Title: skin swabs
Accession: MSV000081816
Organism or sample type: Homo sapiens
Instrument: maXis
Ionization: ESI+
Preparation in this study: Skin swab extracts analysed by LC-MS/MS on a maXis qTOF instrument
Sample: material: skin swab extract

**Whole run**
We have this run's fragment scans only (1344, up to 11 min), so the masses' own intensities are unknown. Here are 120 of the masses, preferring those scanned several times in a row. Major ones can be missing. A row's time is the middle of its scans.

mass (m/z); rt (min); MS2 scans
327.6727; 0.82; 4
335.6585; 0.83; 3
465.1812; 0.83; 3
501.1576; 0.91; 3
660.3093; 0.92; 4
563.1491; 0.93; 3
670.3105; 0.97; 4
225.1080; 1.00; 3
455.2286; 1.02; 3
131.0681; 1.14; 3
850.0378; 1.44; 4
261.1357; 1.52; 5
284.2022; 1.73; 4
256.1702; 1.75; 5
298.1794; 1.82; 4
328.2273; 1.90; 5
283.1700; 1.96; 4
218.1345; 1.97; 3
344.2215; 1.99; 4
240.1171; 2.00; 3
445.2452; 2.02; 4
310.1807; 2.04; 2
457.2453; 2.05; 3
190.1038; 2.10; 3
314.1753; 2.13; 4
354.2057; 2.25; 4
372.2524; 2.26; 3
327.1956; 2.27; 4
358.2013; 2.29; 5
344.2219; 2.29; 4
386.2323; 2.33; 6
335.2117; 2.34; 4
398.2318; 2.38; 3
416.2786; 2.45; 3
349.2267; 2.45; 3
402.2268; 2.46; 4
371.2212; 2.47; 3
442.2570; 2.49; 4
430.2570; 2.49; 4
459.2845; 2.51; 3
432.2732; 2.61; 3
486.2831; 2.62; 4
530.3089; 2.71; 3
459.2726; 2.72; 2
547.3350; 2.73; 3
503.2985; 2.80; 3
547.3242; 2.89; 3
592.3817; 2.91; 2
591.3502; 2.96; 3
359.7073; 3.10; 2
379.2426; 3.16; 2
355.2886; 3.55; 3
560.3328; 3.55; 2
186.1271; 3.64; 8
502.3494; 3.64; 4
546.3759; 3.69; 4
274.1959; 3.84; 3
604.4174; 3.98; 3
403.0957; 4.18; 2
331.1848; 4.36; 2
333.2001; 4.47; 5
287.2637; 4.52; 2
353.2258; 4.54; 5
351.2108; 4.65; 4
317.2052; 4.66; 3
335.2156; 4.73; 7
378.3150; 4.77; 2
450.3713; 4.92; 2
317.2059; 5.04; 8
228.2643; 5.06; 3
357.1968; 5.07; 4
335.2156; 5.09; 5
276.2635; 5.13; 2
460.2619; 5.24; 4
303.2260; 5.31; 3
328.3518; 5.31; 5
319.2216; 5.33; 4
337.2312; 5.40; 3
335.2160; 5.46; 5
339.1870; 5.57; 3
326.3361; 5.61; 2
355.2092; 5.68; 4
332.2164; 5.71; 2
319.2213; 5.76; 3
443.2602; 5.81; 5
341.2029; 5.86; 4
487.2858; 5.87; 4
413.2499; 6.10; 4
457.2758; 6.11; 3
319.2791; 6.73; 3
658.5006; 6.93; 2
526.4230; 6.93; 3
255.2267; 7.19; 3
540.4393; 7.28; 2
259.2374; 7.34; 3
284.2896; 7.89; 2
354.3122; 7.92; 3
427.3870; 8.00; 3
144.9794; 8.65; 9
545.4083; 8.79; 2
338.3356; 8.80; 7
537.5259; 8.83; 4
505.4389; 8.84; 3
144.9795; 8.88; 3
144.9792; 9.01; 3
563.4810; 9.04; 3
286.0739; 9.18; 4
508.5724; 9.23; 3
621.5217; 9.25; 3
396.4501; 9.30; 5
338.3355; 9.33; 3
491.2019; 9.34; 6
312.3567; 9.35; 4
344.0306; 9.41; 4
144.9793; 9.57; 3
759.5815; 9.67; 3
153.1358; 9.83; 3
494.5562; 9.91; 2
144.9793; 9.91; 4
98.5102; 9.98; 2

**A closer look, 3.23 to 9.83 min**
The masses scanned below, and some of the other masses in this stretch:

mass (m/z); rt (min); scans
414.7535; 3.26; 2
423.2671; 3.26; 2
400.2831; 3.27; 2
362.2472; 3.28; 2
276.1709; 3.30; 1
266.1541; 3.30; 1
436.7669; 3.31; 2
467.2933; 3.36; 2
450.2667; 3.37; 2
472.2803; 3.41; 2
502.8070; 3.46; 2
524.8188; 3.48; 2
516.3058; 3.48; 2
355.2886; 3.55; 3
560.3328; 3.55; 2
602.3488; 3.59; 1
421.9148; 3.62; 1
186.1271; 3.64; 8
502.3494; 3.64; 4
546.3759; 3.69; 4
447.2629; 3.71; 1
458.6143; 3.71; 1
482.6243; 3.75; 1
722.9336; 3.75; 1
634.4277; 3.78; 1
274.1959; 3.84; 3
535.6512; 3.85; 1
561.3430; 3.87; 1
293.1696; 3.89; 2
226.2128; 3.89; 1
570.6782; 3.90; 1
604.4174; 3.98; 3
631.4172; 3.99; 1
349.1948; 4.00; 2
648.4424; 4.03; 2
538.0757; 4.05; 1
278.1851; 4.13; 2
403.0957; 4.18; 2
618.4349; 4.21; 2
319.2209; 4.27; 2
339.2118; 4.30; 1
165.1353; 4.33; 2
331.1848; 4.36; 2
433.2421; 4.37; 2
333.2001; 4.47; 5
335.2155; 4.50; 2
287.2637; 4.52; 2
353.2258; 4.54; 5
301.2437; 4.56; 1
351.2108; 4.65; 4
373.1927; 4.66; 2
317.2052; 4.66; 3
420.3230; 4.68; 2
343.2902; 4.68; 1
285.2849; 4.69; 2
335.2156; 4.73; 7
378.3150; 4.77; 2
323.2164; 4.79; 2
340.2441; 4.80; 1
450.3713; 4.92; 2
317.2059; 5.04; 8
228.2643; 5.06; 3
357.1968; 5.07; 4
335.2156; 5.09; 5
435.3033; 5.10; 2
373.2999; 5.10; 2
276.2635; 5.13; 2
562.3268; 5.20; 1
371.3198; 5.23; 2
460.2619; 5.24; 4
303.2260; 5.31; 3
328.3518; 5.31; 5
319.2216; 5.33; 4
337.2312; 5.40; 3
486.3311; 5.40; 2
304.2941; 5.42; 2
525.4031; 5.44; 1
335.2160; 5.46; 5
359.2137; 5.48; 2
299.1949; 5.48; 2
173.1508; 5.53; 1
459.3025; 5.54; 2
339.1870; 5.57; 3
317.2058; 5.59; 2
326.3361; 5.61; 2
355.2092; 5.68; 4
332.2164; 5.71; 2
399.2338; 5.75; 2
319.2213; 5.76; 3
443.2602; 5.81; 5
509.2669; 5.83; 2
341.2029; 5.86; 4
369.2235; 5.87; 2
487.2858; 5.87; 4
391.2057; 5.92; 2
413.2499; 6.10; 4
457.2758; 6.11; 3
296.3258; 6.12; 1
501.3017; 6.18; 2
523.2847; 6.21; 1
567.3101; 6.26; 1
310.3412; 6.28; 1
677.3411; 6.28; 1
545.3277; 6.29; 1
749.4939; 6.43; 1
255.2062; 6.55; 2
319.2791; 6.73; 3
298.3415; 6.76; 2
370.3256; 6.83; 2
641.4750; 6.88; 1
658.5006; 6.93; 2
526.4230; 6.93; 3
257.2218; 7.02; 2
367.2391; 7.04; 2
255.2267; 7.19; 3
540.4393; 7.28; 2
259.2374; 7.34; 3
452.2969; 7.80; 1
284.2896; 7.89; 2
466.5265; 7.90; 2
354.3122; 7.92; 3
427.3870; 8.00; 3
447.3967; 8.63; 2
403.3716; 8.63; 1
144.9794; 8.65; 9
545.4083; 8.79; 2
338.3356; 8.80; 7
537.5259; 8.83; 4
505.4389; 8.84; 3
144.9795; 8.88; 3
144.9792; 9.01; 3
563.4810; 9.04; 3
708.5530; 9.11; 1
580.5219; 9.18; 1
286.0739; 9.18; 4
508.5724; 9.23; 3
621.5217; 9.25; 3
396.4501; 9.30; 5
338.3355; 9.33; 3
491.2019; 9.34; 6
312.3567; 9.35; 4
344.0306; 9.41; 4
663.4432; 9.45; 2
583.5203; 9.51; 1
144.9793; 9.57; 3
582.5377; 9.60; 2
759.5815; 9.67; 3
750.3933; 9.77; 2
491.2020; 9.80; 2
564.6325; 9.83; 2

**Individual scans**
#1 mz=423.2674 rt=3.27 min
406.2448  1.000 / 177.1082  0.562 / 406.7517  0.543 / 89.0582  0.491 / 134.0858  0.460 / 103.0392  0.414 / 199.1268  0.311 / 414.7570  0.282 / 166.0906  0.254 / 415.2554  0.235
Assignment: Low-mass fragments fit 89.0582 C4H9O2+. Often a marker: 89.0582 (polyethylene glycol unit); isomers are possible.

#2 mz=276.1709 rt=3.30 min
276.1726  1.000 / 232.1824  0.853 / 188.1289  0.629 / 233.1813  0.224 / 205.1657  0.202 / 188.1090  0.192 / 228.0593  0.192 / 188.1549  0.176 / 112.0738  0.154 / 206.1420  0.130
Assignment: Mass differences fit CO2 to 232.1824. Tentative formulas, best first: C15H22N3O2+ 0.47.

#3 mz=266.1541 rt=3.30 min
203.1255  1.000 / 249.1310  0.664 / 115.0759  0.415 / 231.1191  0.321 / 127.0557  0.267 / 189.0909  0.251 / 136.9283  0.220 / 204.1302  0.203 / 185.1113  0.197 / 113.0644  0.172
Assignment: Mass differences fit H2O + NH3 to 231.1191.

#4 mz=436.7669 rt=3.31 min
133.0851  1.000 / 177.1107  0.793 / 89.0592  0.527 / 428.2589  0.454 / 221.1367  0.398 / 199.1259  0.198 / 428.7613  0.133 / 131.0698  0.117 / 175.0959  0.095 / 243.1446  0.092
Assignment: Low-mass fragments fit 89.0592 C4H9O2+. Often a marker: 89.0592 (polyethylene glycol unit); isomers are possible.

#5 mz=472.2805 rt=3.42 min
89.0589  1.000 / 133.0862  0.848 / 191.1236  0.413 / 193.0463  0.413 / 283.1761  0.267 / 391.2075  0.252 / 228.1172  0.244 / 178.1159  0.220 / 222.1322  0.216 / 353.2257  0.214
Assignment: Tentative composition C20H42NO11+. This scan alone may not settle the call.
Peak formulas, by exact mass:
89.0589 C4H9O2+
133.0862 C6H13O3+
222.1322 C9H20NO5+
283.1761 C12H27O7+

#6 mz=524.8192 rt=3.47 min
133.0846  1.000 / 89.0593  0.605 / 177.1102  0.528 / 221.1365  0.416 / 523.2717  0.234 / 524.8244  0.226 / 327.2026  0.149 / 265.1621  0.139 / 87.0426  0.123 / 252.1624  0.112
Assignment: Low-mass fragments fit 89.0593 C4H9O2+, 87.0426 C4H7O2+. Often a marker: 89.0593 (polyethylene glycol unit); isomers are possible.

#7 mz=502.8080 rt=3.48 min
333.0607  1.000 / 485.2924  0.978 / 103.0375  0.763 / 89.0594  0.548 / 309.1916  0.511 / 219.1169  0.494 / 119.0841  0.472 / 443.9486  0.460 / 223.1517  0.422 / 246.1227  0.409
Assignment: Low-mass fragments fit 103.0375 C4H7O3+, 89.0594 C4H9O2+. Often a marker: 89.0594 (polyethylene glycol unit); isomers are possible.

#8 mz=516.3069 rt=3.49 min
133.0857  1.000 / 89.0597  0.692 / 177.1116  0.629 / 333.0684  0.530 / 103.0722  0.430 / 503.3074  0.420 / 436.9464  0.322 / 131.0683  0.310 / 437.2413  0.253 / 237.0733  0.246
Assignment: Low-mass fragments fit 89.0597 C4H9O2+. Often a marker: 89.0597 (polyethylene glycol unit); isomers are possible.

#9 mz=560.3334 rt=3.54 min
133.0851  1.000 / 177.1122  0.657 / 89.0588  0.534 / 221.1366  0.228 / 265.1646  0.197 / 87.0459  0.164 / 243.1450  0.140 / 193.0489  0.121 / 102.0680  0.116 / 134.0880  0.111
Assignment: Tentative composition C24H50NO13+. This scan alone may not settle the call.
Peak formulas, by exact mass:
89.0588 C4H9O2+
133.0851 C6H13O3+
177.1122 C8H17O4+
193.0489 C10H9O4+
221.1366 C10H21O5+
265.1646 C12H25O6+

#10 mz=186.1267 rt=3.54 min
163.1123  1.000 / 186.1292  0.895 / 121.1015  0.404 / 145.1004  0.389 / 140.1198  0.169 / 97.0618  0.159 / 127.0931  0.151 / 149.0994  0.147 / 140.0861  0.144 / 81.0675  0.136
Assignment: Mass differences fit CH2O2 to 140.1198, C2H6O to 140.0861.

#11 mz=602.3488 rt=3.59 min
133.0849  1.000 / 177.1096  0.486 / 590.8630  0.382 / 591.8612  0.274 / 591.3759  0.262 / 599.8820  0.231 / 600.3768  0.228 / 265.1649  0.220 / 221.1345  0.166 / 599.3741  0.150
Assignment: No annotation.

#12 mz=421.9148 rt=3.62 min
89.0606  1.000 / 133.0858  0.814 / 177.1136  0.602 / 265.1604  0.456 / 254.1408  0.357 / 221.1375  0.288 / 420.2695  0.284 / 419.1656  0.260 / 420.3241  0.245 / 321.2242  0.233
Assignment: Low-mass fragments fit 89.0606 C4H9O2+. Often a marker: 89.0606 (polyethylene glycol unit); isomers are possible.

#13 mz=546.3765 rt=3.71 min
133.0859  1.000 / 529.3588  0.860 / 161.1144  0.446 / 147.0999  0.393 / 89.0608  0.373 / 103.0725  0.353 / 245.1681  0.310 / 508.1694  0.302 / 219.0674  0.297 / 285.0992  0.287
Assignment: Low-mass fragments fit 89.0608 C4H9O2+. Often a marker: 89.0608 (polyethylene glycol unit); isomers are possible.

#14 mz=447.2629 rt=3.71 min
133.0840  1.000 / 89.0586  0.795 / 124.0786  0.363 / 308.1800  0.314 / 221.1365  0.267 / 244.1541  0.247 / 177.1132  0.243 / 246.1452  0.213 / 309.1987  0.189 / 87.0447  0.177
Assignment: Low-mass fragments fit 89.0586 C4H9O2+, 87.0447 C4H7O2+. Often a marker: 89.0586 (polyethylene glycol unit); isomers are possible.

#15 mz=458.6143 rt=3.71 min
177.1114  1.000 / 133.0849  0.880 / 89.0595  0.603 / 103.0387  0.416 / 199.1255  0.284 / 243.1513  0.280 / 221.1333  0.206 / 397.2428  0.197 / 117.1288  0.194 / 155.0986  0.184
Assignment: Low-mass fragments fit 117.1288 C7H17O+, 89.0595 C4H9O2+. Often a marker: 89.0595 (polyethylene glycol unit); isomers are possible.

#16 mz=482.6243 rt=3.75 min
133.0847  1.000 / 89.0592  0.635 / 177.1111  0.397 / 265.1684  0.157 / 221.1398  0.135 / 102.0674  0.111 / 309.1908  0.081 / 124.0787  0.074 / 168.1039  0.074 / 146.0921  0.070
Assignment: Low-mass fragments fit 89.0592 C4H9O2+. Often a marker: 89.0592 (polyethylene glycol unit); isomers are possible.

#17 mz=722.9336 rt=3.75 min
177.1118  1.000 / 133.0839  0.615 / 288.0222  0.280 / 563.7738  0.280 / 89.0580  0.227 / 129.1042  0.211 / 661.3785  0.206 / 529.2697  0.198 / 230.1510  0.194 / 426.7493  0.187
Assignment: Low-mass fragments fit 89.0580 C4H9O2+. Often a marker: 89.0580 (polyethylene glycol unit); isomers are possible.

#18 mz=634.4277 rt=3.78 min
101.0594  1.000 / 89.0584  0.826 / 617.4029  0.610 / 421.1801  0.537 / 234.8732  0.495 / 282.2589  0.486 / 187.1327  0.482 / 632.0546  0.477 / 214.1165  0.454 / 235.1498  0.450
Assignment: Mass differences fit NH3 to 617.4029. Low-mass fragments fit 89.0584 C4H9O2+. Often a marker: 89.0584 (polyethylene glycol unit); isomers are possible.

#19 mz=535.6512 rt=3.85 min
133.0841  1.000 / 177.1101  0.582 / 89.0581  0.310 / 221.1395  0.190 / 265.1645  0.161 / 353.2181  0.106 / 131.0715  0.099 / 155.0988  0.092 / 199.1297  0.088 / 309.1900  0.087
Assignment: Low-mass fragments fit 89.0581 C4H9O2+. Often a marker: 89.0581 (polyethylene glycol unit); isomers are possible.

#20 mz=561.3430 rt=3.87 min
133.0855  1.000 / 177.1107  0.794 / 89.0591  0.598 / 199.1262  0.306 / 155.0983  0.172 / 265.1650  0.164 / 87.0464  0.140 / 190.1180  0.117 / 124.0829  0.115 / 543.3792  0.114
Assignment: Tentative composition C25H53O13+.
Peak formulas, by exact mass:
89.0591 C4H9O2+
133.0855 C6H13O3+
177.1107 C8H17O4+
265.1650 C12H25O6+
Ranked candidates for C25H52O13 [M+H]+:
COCCOCCOCCOCCOCCOCCOCCOCCOCCOCCOCCOCCO 0.37
none of these 0.63

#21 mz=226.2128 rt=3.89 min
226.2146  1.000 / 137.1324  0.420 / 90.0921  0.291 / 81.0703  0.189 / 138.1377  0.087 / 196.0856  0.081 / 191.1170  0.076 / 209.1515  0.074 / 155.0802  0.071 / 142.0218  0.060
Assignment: Low-mass fragments fit 90.0921 C4H12NO+.

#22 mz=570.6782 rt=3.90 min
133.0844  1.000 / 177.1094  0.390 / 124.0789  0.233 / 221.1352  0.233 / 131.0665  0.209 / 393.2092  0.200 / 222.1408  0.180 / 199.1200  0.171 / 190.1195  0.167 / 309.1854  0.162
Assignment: Unassigned.

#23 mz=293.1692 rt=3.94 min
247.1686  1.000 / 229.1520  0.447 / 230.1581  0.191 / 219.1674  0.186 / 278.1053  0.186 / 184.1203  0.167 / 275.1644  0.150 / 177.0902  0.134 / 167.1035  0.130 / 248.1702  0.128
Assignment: Mass differences fit CH2O2 + H2O to 229.1520, C2H2O3 to 219.1674.

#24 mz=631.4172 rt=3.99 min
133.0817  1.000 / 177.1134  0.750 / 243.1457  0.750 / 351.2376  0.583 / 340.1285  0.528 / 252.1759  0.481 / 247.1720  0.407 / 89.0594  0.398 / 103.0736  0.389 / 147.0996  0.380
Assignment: Low-mass fragments fit 89.0594 C4H9O2+. Often a marker: 89.0594 (polyethylene glycol unit); isomers are possible.

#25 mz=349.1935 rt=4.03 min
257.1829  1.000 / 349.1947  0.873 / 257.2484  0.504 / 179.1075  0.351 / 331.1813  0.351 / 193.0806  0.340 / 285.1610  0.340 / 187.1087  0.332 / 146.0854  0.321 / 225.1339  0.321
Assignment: Mass differences fit H2O to 331.1813.

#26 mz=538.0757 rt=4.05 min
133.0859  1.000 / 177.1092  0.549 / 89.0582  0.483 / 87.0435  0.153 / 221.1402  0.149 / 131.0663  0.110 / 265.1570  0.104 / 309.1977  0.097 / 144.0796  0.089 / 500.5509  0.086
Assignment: Low-mass fragments fit 89.0582 C4H9O2+, 87.0435 C4H7O2+. Often a marker: 89.0582 (polyethylene glycol unit); isomers are possible.

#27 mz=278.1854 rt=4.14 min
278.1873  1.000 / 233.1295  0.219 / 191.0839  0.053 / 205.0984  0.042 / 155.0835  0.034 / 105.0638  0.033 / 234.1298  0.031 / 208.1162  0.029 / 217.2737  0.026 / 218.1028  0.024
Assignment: Mass differences fit C2H7N to 233.1295. Tentative formulas, best first: C15H24N3O2+ 0.18.

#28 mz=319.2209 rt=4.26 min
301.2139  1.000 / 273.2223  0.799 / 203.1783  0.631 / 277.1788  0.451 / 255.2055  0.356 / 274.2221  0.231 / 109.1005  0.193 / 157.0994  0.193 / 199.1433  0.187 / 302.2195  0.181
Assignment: Tentative composition C20H29O3+. What was isolated is the M+2 isotope of that ion.

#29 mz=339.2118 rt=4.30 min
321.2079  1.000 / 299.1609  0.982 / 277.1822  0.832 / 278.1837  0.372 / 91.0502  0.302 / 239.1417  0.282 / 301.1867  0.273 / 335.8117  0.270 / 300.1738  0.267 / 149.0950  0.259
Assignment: Not annotated.

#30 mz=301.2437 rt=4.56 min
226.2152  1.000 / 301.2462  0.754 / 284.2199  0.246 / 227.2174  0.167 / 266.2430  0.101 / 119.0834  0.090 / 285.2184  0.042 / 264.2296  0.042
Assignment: Tentative formulas, best first: C15H33N4S+ 0.27.

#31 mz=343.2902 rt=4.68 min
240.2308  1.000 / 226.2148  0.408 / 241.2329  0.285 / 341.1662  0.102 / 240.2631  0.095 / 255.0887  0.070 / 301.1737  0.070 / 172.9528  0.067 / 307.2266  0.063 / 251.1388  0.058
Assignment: Composition C19H39N2O3+; not identified further.
Peak formulas, by exact mass:
226.2148 C14H28NO+
240.2308 C15H30NO+

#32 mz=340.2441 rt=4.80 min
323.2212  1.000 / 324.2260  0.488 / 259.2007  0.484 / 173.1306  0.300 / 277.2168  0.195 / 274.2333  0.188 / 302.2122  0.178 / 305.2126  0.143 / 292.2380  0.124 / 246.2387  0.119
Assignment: Tentative composition C19H34NO4+. This ion alone may not settle the call.
Peak formulas, by exact mass:
173.1306 C13H17+
277.2168 C18H29O2+ (CH5NO2 lost)
305.2126 C19H29O3+ (H2O + NH3 lost)
323.2212 C19H31O4+ (NH3 lost)

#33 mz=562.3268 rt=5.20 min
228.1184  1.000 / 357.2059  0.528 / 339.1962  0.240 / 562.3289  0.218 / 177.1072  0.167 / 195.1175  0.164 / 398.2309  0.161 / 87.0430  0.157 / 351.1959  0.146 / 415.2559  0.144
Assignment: Low-mass fragments fit 87.0430 C4H7O2+.

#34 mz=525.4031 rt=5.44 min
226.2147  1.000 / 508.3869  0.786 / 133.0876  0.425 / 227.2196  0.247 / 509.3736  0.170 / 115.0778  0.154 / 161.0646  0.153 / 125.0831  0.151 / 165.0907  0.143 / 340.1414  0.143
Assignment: Unknown.

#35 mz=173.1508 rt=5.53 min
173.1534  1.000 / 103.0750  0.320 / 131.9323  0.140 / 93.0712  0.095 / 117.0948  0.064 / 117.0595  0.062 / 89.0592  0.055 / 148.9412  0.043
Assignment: Likely formula C10H20O2 ([M+H]+, ion C10H21O2+).
Peak formulas, by exact mass:
93.0712 C7H9+
103.0750 C5H11O2+ (C5H10 lost)
173.1534 C10H21O2+ (precursor)
Ranked candidates for C10H20O2 [M+H]+:
Methyl nonanoate, CCCCCCCCC(=O)OC 0.09
Capric acid, CCCCCCCCCC(=O)O 0.08
none of these 0.83

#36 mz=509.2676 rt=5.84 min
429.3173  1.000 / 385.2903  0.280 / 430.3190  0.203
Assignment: Likely formula C22H46O9S ([M+Na]+, ion C22H46NaO9S+).
Peak formulas, by exact mass:
385.2903 C20H42NaO5+
429.3173 C22H46NaO6+ (SO3 lost)
Ranked candidates for C22H46O9S [M+Na]+:
C12-alkyl-5-ethoxy-sulfate, CCCCCCCCCCCCOCCOCCOCCOCCOCCOS(=O)(=O)O 0.43
none of these 0.57

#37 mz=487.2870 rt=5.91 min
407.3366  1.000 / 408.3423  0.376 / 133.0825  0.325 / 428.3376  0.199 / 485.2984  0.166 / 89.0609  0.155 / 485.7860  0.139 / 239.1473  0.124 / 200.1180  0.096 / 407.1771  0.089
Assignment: Appears at about the same time as scan 36, and the two masses fit one molecule, C22H46O9S, as [M+Na]+ there and [M+H]+ here. Tentatively C12-alkyl-5-ethoxy-sulfate, CCCCCCCCCCCCOCCOCCOCCOCCOCCOS(=O)(=O)O or a related isomer (C22H46O9S, [M+H]+). This scan alone may not settle the call.
Peak formulas, by exact mass:
89.0609 C4H9O2+
407.3366 C22H47O6+ (SO3 lost)

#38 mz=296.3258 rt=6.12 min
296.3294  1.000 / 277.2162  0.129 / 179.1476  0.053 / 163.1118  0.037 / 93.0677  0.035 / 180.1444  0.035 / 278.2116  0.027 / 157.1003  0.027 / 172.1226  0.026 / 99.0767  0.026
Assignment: Unknown.

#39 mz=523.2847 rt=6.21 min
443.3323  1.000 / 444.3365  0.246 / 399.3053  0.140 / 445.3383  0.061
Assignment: Tentatively CCCCCCCCCCCCCOCCOCCOCCOCCOCCOS(=O)(=O)O or a related isomer (C23H48O9S, [M+Na]+). Class: Organic sulfuric acids and derivatives.
Peak formulas, by exact mass:
399.3053 C21H44NaO5+
443.3323 C23H48NaO6+ (SO3 lost)

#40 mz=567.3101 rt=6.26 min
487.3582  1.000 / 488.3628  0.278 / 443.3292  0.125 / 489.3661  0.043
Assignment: Tentatively CCCCCCCCCCCCCOCCOCCOCCOCCOCCOCCOS(=O)(=O)O or a related isomer (C25H52O10S, [M+Na]+). This scan alone may not settle the call.
Peak formulas, by exact mass:
443.3292 C23H48NaO6+
487.3582 C25H52NaO7+ (SO3 lost)

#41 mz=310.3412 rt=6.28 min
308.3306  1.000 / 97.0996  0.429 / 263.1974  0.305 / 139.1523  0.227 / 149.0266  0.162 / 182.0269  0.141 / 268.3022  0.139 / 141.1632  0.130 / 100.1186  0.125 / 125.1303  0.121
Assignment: Low-mass fragments fit 97.0996 C7H13+.

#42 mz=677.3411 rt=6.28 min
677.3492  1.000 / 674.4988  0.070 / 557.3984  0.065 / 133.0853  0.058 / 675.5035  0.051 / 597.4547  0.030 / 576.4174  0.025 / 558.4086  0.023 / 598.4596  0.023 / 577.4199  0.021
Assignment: Not annotated.

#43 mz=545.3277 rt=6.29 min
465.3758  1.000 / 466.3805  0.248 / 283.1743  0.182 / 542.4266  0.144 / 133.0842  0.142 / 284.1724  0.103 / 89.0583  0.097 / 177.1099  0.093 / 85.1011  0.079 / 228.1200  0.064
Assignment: Comes out with scan 40, and the two masses fit one molecule, C25H52O10S, as [M+Na]+ there and [M+H]+ here. From this scan alone: Low-mass fragments fit 89.0583 C4H9O2+, 85.1011 C6H13+.

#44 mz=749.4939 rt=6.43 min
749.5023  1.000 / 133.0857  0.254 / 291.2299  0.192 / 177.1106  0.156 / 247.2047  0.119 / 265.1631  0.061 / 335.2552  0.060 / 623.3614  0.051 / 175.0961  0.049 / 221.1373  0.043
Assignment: Tentative formulas, best first: C41H69N2O10+ 0.09.

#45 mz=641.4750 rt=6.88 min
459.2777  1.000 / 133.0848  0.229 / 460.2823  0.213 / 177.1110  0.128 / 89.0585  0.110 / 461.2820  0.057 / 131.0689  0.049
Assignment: Likely formula C33H68O11 ([M+H]+, ion C33H69O11+). Class: Organooxygen compounds.
Peak formulas, by exact mass:
89.0585 C4H9O2+
131.0689 C6H11O3+
133.0848 C6H13O3+
177.1110 C8H17O4+
459.2777 C20H43O11+
Ranked candidates for C33H68O11 [M+H]+:
CCCCCCCCCCCC(C)OCCOCCOCCOCCOCCOCCOCCOCCOCCOCCO 0.24
C13-Alcohol-10-ethoxylate, CCCCCCCCCCCCCOCCOCCOCCOCCOCCOCCOCCOCCOCCOCCO 0.04
none of these 0.72

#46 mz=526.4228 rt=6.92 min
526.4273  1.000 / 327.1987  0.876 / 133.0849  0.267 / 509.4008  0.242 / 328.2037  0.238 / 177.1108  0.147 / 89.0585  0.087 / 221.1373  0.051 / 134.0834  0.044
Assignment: Formula only (level 4): ion C34H56NO3+; adduct uncertain.
Peak formulas, by exact mass:
327.1987 C21H27O3+
509.4008 C34H53O3+ (NH3 lost)
526.4273 C34H56NO3+ (precursor)

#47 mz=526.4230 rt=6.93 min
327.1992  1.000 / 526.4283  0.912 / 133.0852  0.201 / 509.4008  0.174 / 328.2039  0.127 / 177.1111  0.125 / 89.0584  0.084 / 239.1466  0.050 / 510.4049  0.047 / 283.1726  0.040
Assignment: Composition C27H60NO8+; not identified further. Class: Organooxygen compounds.
Peak formulas, by exact mass:
239.1466 C10H23O6+
283.1726 C12H27O7+
327.1992 C14H31O8+
509.4008 C27H57O8+ (NH3 lost)
526.4283 C27H60NO8+ (precursor)

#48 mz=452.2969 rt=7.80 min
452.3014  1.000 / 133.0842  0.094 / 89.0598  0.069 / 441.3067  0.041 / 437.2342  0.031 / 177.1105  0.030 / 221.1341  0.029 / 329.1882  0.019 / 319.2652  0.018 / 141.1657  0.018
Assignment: Low-mass fragments fit 89.0598 C4H9O2+. Often a marker: 89.0598 (polyethylene glycol unit); isomers are possible.

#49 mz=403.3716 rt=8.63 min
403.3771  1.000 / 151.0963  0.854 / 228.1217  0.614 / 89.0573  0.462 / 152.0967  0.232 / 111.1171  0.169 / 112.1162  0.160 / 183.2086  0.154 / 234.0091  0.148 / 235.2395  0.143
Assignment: Low-mass fragments fit 111.1171 C8H15+.

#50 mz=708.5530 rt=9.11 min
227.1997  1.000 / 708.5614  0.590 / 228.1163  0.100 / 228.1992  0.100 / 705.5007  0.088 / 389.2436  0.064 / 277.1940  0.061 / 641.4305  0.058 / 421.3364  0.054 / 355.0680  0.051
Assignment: Likely formula C38H74O10 ([M+NH4]+, ion C38H78NO10+). This scan alone may not settle the call.
Peak formulas, by exact mass:
227.1997 C14H27O2+
277.1940 C21H25+
708.5614 C38H78NO10+ (precursor)

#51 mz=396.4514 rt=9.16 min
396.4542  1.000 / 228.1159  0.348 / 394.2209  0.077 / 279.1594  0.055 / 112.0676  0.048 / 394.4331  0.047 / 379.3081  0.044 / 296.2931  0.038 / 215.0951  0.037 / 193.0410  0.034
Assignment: Tentative composition C27H58N+. This scan alone may not settle the call.

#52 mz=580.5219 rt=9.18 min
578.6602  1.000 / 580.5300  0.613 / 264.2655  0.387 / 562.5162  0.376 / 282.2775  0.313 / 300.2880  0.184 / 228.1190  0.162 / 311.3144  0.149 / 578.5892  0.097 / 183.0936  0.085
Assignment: Tentative composition C36H70NO4+. This scan alone may not settle the call.
Peak formulas, by exact mass:
264.2655 C18H34N+
282.2775 C18H36NO+
300.2880 C18H38NO2+
562.5162 C36H68NO3+ (H2O lost)
580.5300 C36H70NO4+ (precursor)

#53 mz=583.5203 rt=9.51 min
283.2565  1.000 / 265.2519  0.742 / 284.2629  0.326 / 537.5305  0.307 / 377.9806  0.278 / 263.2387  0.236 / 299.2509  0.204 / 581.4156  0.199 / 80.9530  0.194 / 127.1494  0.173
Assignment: Low-mass fragments fit 127.1494 C9H19+.

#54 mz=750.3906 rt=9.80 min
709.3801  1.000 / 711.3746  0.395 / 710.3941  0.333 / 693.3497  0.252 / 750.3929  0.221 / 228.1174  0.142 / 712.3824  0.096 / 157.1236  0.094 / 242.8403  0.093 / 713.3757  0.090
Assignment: Tentative formulas, best first: C35H60NO16+ 0.24.

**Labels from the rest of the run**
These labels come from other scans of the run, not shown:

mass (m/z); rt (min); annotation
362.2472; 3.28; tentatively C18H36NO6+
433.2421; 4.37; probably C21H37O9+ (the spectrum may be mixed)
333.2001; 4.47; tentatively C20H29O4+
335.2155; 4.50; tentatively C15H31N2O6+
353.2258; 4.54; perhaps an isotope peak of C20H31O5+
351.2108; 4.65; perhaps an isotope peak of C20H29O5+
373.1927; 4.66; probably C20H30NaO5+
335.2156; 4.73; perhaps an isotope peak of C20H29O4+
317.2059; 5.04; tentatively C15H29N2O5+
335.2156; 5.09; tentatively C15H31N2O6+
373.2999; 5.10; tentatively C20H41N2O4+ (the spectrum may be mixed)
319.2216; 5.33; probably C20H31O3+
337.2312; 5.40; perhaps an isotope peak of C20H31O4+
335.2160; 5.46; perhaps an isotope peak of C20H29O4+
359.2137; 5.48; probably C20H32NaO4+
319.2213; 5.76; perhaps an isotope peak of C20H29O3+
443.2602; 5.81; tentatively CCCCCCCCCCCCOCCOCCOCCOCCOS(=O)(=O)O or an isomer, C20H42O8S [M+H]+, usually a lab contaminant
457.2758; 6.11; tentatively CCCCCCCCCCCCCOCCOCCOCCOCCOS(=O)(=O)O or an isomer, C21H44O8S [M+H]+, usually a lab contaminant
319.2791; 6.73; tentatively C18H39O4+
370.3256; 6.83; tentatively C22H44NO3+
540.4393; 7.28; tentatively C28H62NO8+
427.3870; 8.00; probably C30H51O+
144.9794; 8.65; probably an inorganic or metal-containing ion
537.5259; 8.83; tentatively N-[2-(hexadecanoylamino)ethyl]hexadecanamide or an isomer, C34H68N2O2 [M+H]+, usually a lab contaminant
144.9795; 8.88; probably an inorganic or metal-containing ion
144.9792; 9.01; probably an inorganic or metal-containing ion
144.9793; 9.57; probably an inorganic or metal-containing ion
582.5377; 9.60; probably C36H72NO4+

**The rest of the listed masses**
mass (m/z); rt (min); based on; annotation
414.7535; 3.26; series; likely an ethoxylated polymer, one of a series 44.026 Da apart in neutral mass
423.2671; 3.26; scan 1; unassigned
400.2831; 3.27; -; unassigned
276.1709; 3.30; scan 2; unassigned
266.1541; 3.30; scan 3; unassigned
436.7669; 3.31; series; likely an ethoxylated polymer, one of a series 44.026 Da apart in neutral mass
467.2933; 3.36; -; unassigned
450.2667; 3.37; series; likely an ethoxylated polymer, one of a series 44.026 Da apart in neutral mass
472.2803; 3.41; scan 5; tentatively C20H42NO11+, in a PEG-type series, so probably a contaminant
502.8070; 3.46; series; likely an ethoxylated polymer, one of a series 44.026 Da apart in neutral mass
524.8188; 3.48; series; likely an ethoxylated polymer, one of a series 44.026 Da apart in neutral mass
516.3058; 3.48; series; likely an ethoxylated polymer, one of a series 44.026 Da apart in neutral mass
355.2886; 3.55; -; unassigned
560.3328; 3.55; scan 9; tentatively C24H50NO13+, in a PEG-type series, so probably a contaminant
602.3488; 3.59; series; likely an ethoxylated polymer, one of a series 44.026 Da apart in neutral mass
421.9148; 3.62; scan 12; unassigned
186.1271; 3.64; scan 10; unassigned
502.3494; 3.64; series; likely an ethoxylated polymer, one of a series 44.026 Da apart in neutral mass
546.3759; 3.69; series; likely an ethoxylated polymer, one of a series 44.026 Da apart in neutral mass
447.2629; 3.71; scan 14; unassigned
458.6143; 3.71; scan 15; unassigned
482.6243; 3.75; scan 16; unassigned
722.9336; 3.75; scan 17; unassigned
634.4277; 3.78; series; likely an ethoxylated polymer, one of a series 44.026 Da apart in neutral mass
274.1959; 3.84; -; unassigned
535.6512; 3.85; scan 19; unassigned
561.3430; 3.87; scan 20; tentatively C25H53O13+
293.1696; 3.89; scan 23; unassigned
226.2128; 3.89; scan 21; unassigned
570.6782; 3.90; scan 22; unassigned
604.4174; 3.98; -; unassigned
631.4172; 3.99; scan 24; unassigned
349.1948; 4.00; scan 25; unassigned
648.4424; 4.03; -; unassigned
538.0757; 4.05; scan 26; unassigned
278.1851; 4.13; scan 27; unassigned
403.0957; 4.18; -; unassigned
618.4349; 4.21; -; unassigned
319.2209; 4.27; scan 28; perhaps an isotope peak of C20H29O3+
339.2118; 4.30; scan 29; unassigned
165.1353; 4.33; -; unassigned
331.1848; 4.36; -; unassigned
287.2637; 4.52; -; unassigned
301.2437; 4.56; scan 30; unassigned
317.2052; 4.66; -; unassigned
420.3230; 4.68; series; likely an ethoxylated polymer, one of a series 44.026 Da apart in neutral mass
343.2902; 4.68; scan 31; C19H39N2O3+
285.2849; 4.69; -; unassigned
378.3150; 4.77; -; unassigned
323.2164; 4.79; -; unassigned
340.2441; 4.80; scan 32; tentatively C19H34NO4+
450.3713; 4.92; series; likely an ethoxylated polymer, one of a series 44.026 Da apart in neutral mass
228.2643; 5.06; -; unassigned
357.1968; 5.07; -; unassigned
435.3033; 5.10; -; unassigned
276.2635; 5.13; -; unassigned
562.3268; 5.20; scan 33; unassigned
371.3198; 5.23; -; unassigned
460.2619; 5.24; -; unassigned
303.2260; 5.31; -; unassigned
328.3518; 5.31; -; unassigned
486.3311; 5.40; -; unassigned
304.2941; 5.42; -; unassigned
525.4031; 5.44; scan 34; unassigned
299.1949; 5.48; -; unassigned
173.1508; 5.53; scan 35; probably C10H20O2 [M+H]+
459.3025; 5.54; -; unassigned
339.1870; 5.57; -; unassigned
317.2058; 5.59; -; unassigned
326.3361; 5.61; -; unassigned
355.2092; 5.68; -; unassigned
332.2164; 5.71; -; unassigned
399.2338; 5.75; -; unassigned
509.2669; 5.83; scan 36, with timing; probably [M+Na]+ of the molecule that gives 487.2858 (tentatively C12-alkyl-5-ethoxy-sulfate or an isomer), usually a lab contaminant
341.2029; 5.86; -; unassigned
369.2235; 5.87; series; likely an ethoxylated polymer, one of a series 44.026 Da apart in neutral mass
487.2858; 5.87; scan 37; tentatively C12-alkyl-5-ethoxy-sulfate or an isomer, C22H46O9S [M+H]+, usually a lab contaminant
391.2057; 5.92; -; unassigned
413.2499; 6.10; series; likely an ethoxylated polymer, one of a series 44.026 Da apart in neutral mass
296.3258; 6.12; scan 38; unassigned
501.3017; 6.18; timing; probably [M+H]+ of the molecule that gives 523.2847 (tentatively CCCCCCCCCCCCCOCCOCCOCCOCCOCCOS(=O)(=O)O or an isomer), usually a lab contaminant
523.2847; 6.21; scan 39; tentatively CCCCCCCCCCCCCOCCOCCOCCOCCOCCOS(=O)(=O)O or an isomer, C23H48O9S [M+Na]+, usually a lab contaminant
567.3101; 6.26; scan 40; tentatively CCCCCCCCCCCCCOCCOCCOCCOCCOCCOCCOS(=O)(=O)O or an isomer, C25H52O10S [M+Na]+, usually a lab contaminant
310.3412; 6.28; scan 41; unassigned
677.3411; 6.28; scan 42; unassigned
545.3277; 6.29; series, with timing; probably [M+H]+ of the molecule that gives 567.3101 (tentatively CCCCCCCCCCCCCOCCOCCOCCOCCOCCOCCOS(=O)(=O)O or an isomer), usually a lab contaminant
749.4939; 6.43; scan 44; unassigned
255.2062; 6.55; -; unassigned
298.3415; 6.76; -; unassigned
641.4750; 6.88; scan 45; probably C33H68O11 [M+H]+
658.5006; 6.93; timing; probably [M+NH4]+ of the molecule that gives 641.4750 (C33H68O11)
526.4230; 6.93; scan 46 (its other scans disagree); C34H56NO3+, in a PEG-type series, so probably a contaminant
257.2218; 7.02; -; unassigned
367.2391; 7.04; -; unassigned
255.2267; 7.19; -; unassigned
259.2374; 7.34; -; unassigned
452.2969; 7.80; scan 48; unassigned
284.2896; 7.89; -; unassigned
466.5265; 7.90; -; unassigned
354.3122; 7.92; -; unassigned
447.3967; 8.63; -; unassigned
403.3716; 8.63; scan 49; unassigned
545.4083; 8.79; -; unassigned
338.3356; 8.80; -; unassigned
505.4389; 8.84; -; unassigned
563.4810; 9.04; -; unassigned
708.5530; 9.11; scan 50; probably C38H74O10 [M+NH4]+
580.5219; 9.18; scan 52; tentatively C36H70NO4+
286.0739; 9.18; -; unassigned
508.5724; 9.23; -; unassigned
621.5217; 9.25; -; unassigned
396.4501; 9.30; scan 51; tentatively C27H58N+
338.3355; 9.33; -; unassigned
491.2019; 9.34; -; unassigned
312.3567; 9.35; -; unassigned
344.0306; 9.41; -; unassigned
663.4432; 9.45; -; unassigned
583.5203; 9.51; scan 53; unassigned
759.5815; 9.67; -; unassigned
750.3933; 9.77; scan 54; unassigned
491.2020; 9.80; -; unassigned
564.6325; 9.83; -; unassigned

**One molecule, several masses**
- At 5.87 min, 2 masses probably come from one molecule, tentatively C12-alkyl-5-ethoxy-sulfate or an isomer (C22H46O9S), usually a lab contaminant: 487.2858 [M+H]+ and 509.2669 [M+Na]+.
- At 6.21 min, 2 masses probably come from one molecule, tentatively CCCCCCCCCCCCCOCCOCCOCCOCCOCCOS(=O)(=O)O or an isomer (C23H48O9S), usually a lab contaminant: 523.2847 [M+Na]+ and 501.3017 [M+H]+.
- At 6.26 min, 2 masses probably come from one molecule, tentatively CCCCCCCCCCCCCOCCOCCOCCOCCOCCOCCOS(=O)(=O)O or an isomer (C25H52O10S), usually a lab contaminant: 567.3101 [M+Na]+ and 545.3277 [M+H]+.
- At 6.88 min, 2 masses probably come from one molecule, C33H68O11: 641.4750 [M+H]+ and 658.5006 [M+NH4]+.